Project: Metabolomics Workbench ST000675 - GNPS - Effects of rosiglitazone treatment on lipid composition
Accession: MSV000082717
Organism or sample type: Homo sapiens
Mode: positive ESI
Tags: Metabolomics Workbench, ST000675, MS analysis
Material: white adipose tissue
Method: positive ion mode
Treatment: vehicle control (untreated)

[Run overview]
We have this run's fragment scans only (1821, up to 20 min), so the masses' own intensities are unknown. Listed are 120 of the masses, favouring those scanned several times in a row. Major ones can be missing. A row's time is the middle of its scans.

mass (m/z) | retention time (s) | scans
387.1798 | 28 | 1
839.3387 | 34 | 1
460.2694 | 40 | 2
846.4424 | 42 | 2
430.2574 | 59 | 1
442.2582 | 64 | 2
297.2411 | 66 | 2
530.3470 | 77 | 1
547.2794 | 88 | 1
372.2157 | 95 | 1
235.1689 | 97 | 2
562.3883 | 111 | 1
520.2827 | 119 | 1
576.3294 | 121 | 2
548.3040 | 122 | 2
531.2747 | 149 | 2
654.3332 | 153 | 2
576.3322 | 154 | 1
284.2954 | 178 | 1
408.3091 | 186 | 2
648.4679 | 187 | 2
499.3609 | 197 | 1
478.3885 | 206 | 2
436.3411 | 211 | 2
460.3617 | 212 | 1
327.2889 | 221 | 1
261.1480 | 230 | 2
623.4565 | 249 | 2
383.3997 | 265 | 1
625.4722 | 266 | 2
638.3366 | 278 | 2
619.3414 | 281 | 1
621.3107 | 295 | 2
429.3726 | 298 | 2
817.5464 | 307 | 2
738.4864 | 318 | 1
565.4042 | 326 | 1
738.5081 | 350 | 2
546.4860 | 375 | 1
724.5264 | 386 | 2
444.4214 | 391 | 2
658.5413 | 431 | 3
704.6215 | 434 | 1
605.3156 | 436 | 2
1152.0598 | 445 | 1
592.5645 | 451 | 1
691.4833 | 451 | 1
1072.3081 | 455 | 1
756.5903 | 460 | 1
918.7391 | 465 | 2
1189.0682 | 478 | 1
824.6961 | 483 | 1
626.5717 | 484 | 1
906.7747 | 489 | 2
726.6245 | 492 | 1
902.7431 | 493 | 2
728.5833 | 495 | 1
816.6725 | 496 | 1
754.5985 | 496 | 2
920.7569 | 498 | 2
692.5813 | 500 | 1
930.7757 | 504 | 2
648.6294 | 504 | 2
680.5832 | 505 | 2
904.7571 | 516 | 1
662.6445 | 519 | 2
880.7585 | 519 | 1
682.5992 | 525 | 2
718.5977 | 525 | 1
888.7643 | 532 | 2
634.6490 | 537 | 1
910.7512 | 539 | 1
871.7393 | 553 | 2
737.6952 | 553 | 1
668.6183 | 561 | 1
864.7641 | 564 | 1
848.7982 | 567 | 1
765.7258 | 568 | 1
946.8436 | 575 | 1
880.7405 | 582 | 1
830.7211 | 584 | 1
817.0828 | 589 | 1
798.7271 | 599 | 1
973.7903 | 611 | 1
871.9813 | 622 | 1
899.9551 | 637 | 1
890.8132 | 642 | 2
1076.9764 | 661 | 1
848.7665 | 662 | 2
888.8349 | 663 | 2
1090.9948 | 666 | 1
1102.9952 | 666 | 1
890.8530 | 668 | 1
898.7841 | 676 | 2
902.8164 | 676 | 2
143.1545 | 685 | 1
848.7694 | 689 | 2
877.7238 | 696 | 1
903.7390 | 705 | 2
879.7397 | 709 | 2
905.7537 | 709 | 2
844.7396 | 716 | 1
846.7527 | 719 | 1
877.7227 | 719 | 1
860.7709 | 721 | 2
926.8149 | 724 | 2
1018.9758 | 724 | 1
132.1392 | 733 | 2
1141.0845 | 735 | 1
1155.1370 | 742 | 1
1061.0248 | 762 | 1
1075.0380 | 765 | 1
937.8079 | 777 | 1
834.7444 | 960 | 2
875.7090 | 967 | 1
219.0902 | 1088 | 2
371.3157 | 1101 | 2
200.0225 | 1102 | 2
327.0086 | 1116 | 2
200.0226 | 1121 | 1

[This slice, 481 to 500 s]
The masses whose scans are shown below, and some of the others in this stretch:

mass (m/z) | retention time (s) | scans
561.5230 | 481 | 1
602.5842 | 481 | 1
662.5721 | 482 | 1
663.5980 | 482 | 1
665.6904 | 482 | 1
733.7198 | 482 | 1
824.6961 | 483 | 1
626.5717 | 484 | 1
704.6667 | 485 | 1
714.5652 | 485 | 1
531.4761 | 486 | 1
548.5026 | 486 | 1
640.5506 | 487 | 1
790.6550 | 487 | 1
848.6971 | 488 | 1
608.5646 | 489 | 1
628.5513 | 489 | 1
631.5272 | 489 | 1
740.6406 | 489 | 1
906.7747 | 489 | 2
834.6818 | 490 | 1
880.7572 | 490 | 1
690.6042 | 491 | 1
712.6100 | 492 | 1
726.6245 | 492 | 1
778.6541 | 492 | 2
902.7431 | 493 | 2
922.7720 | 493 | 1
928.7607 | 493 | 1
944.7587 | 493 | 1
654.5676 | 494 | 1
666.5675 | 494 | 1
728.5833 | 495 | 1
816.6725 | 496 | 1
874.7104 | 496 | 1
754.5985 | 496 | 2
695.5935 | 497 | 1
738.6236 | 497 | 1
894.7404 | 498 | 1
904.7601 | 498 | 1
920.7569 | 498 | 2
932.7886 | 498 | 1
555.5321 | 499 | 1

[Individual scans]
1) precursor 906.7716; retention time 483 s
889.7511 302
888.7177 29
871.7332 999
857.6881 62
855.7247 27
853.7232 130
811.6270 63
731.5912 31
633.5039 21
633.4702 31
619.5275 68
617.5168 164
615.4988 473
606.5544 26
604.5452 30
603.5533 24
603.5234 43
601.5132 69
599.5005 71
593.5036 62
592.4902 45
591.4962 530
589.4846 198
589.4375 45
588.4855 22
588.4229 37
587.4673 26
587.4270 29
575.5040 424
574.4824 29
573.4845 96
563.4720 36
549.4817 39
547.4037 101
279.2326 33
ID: Ion formula C55H104NO8+; adduct and structure open.

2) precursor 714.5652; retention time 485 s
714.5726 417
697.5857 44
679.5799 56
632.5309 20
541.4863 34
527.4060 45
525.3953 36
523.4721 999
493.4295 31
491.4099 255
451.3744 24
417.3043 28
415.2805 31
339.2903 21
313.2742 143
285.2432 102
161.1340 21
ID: Tentative composition C44H76NO6+.
Peak assignments: 285.2432 = C17H33O3+; 313.2742 = C19H37O3+; 491.4099 = C31H55O4+; 523.4721 = C33H63O4+; 714.5726 = precursor

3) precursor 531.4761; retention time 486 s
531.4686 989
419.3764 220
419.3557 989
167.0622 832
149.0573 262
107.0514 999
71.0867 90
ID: Ion formula C35H63O3+; adduct and structure open. This ion alone may not settle the call.

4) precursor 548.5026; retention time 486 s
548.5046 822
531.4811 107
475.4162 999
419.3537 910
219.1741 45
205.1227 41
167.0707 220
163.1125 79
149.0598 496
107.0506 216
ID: Likely Irganox 1076, CCCCCCCCCCCCCCCCCCOC(=O)CCc1cc(C(C)(C)C)c(O)c(C(C)(C)C)c1 or a close isomer (C35H62O3, [M+NH4]+).
Peak assignments: 107.0506 = C7H7O+; 149.0598 = C9H9O2+; 163.1125 = C11H15O+; 167.0707 = C9H11O3+; 205.1227 = C13H17O2+; 219.1741 = C15H23O+; 419.3537 = C27H47O3+; 475.4162 = C31H55O3+ loss of C4H11N; 531.4811 = C35H63O3+ loss of NH3; 548.5046 = precursor
Chance of each structure for C35H62O3 [M+NH4]+: Irganox 1076, CCCCCCCCCCCCCCCCCCOC(=O)CCc1cc(C(C)(C)C)c(O)c(C(C)(C)C)c1: 39%; octadecyl 3-(2,3-ditert-butyl-4-hydroxyphenyl)propanoate, CCCCCCCCCCCCCCCCCCOC(=O)CCc1ccc(O)c(C(C)(C)C)c1C(C)(C)C: 3%; not listed: 58%

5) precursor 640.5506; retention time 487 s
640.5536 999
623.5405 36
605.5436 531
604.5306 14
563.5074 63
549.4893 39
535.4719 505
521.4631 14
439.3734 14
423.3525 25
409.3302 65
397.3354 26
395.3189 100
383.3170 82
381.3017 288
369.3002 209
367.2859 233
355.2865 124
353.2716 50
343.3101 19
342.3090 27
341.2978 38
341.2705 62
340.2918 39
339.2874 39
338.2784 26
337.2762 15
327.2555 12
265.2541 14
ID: Tentative composition C38H74NO6+.
Peak assignments: 341.2705 = C20H37O4+; 353.2716 = C21H37O4+; 355.2865 = C21H39O4+; 367.2859 = C22H39O4+; 369.3002 = C22H41O4+; 381.3017 = C23H41O4+; 383.3170 = C23H43O4+; 395.3189 = C24H43O4+; 409.3302 = C25H45O4+; 535.4719 = C34H63O4+; 549.4893 = C35H65O4+ loss of C3H9NO2; 563.5074 = C36H67O4+ loss of C2H7NO2; 605.5436 = C38H71NO4+•; 640.5536 = precursor

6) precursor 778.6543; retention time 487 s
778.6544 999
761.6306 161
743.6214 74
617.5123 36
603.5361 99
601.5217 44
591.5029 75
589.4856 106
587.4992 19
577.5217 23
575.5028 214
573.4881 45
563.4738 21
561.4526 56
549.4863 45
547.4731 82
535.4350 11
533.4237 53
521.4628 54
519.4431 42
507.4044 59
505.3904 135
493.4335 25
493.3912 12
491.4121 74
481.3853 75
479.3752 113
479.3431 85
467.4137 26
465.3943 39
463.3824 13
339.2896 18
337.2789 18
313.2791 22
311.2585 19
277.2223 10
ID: Tentative composition C47H88NO7+.
Peak assignments: 311.2585 = C19H35O3+; 313.2791 = C22H35N+•; 339.2896 = C21H39O3+; 463.3824 = C29H51O4+; 465.3943 = C29H53O4+; 467.4137 = C29H55O4+; 479.3752 = C29H51O5+; 491.4121 = C31H55O4+; 493.3912 = C30H53O5+; 505.3904 = C31H53O5+; 507.4044 = C31H55O5+; 519.4431 = C33H59O4+; 533.4237 = C33H57O5+; 535.4350 = C33H59O5+; 547.4731 = C35H63O4+; 549.4863 = C35H65O4+; 561.4526 = C35H61O5+; 573.4881 = C37H65O4+; 575.5028 = C37H67O4+; 577.5217 = C37H69O4+; 589.4856 = C37H65O5+; 591.5029 = C37H67O5+; 601.5217 = C39H69O4+; 603.5361 = C39H71O4+; 617.5123 = C39H69O5+; 743.6214 = C47H83O6+ loss of H2O + NH3; 761.6306 = C47H85O7+ loss of NH3; 778.6544 = precursor

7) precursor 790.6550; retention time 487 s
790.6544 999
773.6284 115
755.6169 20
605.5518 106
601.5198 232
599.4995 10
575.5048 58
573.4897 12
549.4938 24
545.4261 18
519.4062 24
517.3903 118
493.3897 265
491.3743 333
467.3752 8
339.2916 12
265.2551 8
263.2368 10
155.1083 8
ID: Tentative composition C48H88NO7+.
Peak assignments: 491.3743 = C30H51O5+; 493.3897 = C30H53O5+; 517.3903 = C32H53O5+; 519.4062 = C32H55O5+; 575.5048 = C37H67O4+; 601.5198 = C39H69O4+; 605.5518 = C39H73O4+; 755.6169 = C48H83O6+ loss of H2O + NH3; 773.6284 = C48H85O7+ loss of NH3; 790.6544 = precursor

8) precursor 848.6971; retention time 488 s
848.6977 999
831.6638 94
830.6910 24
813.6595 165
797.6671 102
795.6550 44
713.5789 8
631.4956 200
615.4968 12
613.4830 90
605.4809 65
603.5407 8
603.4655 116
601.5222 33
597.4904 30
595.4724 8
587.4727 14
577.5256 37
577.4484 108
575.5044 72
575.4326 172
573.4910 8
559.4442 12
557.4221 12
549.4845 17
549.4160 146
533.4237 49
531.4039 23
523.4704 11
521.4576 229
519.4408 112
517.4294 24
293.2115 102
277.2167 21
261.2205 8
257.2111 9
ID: Tentative composition C51H94NO8+.
Peak assignments: 277.2167 = C18H29O2+; 293.2115 = C18H29O3+; 517.4294 = C33H57O4+; 519.4408 = C33H59O4+; 521.4576 = C33H61O4+; 523.4704 = C33H63O4+; 531.4039 = C33H55O5+; 533.4237 = C33H57O5+; 549.4160 = C33H57O6+; 575.4326 = C35H59O6+; 575.5044 = C37H67O4+; 577.4484 = C35H61O6+; 587.4727 = C37H63O5+; 601.5222 = C39H69O4+; 603.4655 = C37H63O6+; 605.4809 = C37H65O6+; 615.4968 = C39H67O5+; 631.4956 = C39H67O6+; 795.6550 = C51H87O6+ loss of 2 H2O + NH3; 813.6595 = C51H89O7+ loss of H2O + NH3; 830.6910 = C51H92NO7+ loss of H2O; 848.6977 = precursor

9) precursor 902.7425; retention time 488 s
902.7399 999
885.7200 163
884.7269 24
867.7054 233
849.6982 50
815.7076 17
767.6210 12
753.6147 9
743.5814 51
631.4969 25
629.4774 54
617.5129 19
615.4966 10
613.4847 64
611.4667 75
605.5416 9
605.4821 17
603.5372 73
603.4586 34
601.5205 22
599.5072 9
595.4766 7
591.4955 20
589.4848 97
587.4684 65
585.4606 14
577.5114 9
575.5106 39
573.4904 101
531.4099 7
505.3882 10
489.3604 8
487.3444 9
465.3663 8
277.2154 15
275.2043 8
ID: Neutral losses: NH3 to 885.7200, H2O + NH3 to 867.7054.

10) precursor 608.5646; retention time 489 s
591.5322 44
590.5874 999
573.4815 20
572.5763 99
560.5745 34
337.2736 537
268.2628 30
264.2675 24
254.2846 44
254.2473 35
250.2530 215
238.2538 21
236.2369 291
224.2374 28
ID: Ion formula C38H74NO4+; adduct and structure open.
Peak assignments: 236.2369 = C16H30N+; 250.2530 = C17H32N+; 254.2846 = C17H36N+; 337.2736 = C21H37O3+

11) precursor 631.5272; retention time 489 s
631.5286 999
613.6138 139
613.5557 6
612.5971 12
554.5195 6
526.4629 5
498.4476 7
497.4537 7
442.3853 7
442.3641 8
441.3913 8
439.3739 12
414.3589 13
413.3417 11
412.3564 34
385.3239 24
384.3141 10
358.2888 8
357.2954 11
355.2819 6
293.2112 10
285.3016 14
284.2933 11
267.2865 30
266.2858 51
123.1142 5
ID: Tentative composition C38H72NaO5+. This ion alone may not settle the call.

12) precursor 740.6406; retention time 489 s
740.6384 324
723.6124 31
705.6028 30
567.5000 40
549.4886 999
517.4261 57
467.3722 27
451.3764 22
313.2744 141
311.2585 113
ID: Likely formula C44H82O7 ([M+NH4]+, ion C44H86NO7+). Class: Glycerolipids.
Peak assignments: 311.2585 = C19H35O3+; 313.2744 = C19H37O3+; 549.4886 = C35H65O4+; 740.6384 = precursor
Chance of each structure for C44H82O7 [M+NH4]+: CCCCCCCCCCCCCCCC(=O)OCC(COC(=O)CCCCCCCCCCCCCCC)OC(=O)CC(C)C(C)C(C)C=O: 14%; not listed: 86%

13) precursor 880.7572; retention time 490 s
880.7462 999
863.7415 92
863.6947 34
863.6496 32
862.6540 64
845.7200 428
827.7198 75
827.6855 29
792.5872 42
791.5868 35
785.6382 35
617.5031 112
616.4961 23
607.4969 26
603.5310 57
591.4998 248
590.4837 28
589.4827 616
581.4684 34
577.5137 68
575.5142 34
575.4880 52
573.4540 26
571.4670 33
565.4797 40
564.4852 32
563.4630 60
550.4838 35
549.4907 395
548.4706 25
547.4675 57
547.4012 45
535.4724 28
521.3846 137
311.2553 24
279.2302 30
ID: Tentative composition C53H102NO8+. Class: Glycerolipids.
Peak assignments: 535.4724 = C34H63O4+; 549.4907 = C35H65O4+; 550.4838 = C34H64NO4+; 564.4852 = C31H66NO7+; 575.4880 = C33H67O7+; 591.4998 = C37H67O5+; 607.4969 = C37H67O6+; 617.5031 = C35H69O8+; 827.7198 = C53H95O6+ loss of 2 H2O + NH3; 845.7200 = C53H97O7+ loss of H2O + NH3; 863.7415 = C53H99O8+ loss of NH3

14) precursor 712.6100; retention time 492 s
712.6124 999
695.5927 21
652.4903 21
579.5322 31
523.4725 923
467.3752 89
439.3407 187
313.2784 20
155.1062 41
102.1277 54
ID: Tentative composition C42H82NO7+.
Peak assignments: 155.1062 = C9H15O2+; 439.3407 = C26H47O5+; 467.3752 = C28H51O5+; 523.4725 = C33H63O4+; 712.6124 = precursor

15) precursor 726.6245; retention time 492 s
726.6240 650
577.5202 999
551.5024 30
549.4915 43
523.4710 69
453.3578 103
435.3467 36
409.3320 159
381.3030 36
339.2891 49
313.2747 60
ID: Tentative composition C43H84NO7+.
Peak assignments: 313.2747 = C19H37O3+; 339.2891 = C21H39O3+; 409.3320 = C25H45O4+; 453.3578 = C27H49O5+; 523.4710 = C33H63O4+; 549.4915 = C35H65O4+; 577.5202 = C37H69O4+; 726.6240 = precursor

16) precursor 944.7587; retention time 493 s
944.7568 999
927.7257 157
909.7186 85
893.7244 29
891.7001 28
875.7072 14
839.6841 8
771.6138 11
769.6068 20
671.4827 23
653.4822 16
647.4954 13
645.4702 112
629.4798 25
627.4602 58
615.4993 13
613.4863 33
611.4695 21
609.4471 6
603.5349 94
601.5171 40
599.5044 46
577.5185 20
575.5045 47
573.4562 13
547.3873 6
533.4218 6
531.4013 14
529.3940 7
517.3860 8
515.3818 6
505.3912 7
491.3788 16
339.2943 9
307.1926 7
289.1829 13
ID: Tentative composition C57H102NO9+.
Peak assignments: 307.1926 = C18H27O4+; 491.3788 = C33H49NO2+•; 505.3912 = C31H53O5+; 517.3860 = C39H49+; 573.4562 = C36H61O5+; 575.5045 = C37H67O4+; 577.5185 = C37H69O4+; 599.5044 = C39H67O4+; 601.5171 = C39H69O4+; 603.5349 = C39H71O4+; 611.4695 = C39H63O5+; 613.4863 = C39H65O5+; 615.4993 = C39H67O5+; 627.4602 = C39H63O6+; 629.4798 = C39H65O6+; 645.4702 = C39H65O7+; 769.6068 = C44H83NO9+•; 771.6138 = C48H83O7+; 839.6841 = C53H91O7+; 909.7186 = C57H97O8+ loss of H2O + NH3; 927.7257 = C57H99O9+ loss of NH3; 944.7568 = precursor

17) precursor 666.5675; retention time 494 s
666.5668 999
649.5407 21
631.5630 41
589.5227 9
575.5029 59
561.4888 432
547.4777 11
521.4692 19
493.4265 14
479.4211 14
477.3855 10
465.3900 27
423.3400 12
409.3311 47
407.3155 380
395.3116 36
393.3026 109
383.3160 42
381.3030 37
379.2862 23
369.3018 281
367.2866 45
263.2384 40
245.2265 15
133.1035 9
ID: Likely formula C40H72O6 ([M+NH4]+, ion C40H76NO6+).
Peak assignments: 263.2384 = C18H31O+; 367.2866 = C22H39O4+; 369.3018 = C22H41O4+; 379.2862 = C23H39O4+; 381.3030 = C23H41O4+; 383.3160 = C23H43O4+; 393.3026 = C24H41O4+; 407.3155 = C25H43O4+; 409.3311 = C25H45O4+; 561.4888 = C36H65O4+; 575.5029 = C37H67O4+ loss of C3H9NO2; 649.5407 = C40H73O6+ loss of NH3; 666.5668 = precursor

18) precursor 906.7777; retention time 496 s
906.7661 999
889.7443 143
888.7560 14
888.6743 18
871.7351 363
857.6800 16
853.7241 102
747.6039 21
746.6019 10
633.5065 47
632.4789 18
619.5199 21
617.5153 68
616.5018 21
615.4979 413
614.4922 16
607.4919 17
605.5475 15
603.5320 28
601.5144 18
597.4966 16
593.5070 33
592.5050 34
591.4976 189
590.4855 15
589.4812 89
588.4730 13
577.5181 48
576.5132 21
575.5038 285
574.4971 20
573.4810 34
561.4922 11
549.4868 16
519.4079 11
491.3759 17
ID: Ion formula C55H104NO8+; adduct and structure open.

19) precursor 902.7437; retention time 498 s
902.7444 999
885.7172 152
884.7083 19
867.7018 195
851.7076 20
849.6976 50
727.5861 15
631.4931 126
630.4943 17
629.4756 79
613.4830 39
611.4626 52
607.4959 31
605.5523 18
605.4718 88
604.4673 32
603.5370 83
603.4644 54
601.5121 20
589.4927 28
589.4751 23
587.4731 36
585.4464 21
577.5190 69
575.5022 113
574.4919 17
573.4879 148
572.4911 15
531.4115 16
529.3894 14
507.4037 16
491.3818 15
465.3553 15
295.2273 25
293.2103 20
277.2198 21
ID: Ion formula C55H100NO8+; adduct and structure open. Class: Glycerolipids.
Peak assignments: 293.2103 = C18H29O3+; 295.2273 = C18H31O3+; 465.3553 = C35H45+; 507.4037 = C31H55O5+; 529.3894 = C33H53O5+; 572.4911 = C33H66NO6+; 573.4879 = C37H65O4+; 575.5022 = C37H67O4+; 577.5190 = C37H69O4+; 589.4751 = C36H63NO5+•; 601.5121 = C38H67NO4+•; 603.4644 = C37H63O6+; 603.5370 = C39H71O4+; 605.5523 = C39H73O4+; 607.4959 = C37H67O6+; 613.4830 = C39H65O5+; 629.4756 = C39H65O6+; 630.4943 = C35H68NO8+; 631.4931 = C39H67O6+; 727.5861 = C46H79O6+; 849.6976 = C55H93O6+ loss of 2 H2O + NH3; 851.7076 = C54H93NO6+•; 885.7172 = C55H97O8+ loss of NH3; 902.7444 = precursor

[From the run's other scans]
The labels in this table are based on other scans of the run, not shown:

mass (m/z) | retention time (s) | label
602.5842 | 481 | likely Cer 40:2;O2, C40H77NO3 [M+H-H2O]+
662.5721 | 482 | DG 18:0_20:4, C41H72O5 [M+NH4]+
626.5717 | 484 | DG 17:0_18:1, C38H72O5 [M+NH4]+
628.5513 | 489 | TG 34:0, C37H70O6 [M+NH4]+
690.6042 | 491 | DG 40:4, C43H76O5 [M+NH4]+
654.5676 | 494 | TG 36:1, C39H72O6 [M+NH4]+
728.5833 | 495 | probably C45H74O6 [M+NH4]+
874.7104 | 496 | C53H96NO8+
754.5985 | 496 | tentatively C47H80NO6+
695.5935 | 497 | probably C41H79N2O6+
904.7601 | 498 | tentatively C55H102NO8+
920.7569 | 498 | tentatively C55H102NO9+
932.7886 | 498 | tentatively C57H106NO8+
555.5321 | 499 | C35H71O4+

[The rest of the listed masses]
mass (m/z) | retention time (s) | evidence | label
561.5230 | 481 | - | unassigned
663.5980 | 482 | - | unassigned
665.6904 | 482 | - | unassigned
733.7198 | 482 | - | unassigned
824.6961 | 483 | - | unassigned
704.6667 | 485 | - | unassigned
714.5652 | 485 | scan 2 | tentatively C44H76NO6+
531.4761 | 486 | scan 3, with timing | probably [M+H]+ of the molecule that gives 548.5026 (likely Irganox 1076 or an isomer), usually a lab contaminant
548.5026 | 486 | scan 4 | likely Irganox 1076 or an isomer, C35H62O3 [M+NH4]+, usually a lab contaminant
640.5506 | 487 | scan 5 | tentatively C38H74NO6+
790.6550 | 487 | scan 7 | tentatively C48H88NO7+
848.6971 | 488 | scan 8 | tentatively C51H94NO8+
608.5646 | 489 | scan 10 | C38H74NO4+
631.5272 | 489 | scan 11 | tentatively C38H72NaO5+
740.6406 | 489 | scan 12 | probably C44H82O7 [M+NH4]+
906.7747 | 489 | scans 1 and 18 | probably C55H104NO8+
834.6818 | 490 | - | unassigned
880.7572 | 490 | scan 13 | tentatively C53H102NO8+
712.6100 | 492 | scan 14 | tentatively C42H82NO7+
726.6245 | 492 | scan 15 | tentatively C43H84NO7+
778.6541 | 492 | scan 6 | tentatively C47H88NO7+
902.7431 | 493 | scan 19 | C55H100NO8+
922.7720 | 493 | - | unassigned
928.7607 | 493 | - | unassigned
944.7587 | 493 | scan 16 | tentatively C57H102NO9+
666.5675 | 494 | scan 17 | probably C40H72O6 [M+NH4]+
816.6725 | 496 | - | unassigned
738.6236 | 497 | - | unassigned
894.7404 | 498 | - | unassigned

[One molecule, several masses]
- At 486 s, 2 masses probably come from one molecule, likely Irganox 1076 or an isomer (C35H62O3), usually a lab contaminant: 548.5026 [M+NH4]+ and 531.4761 [M+H]+.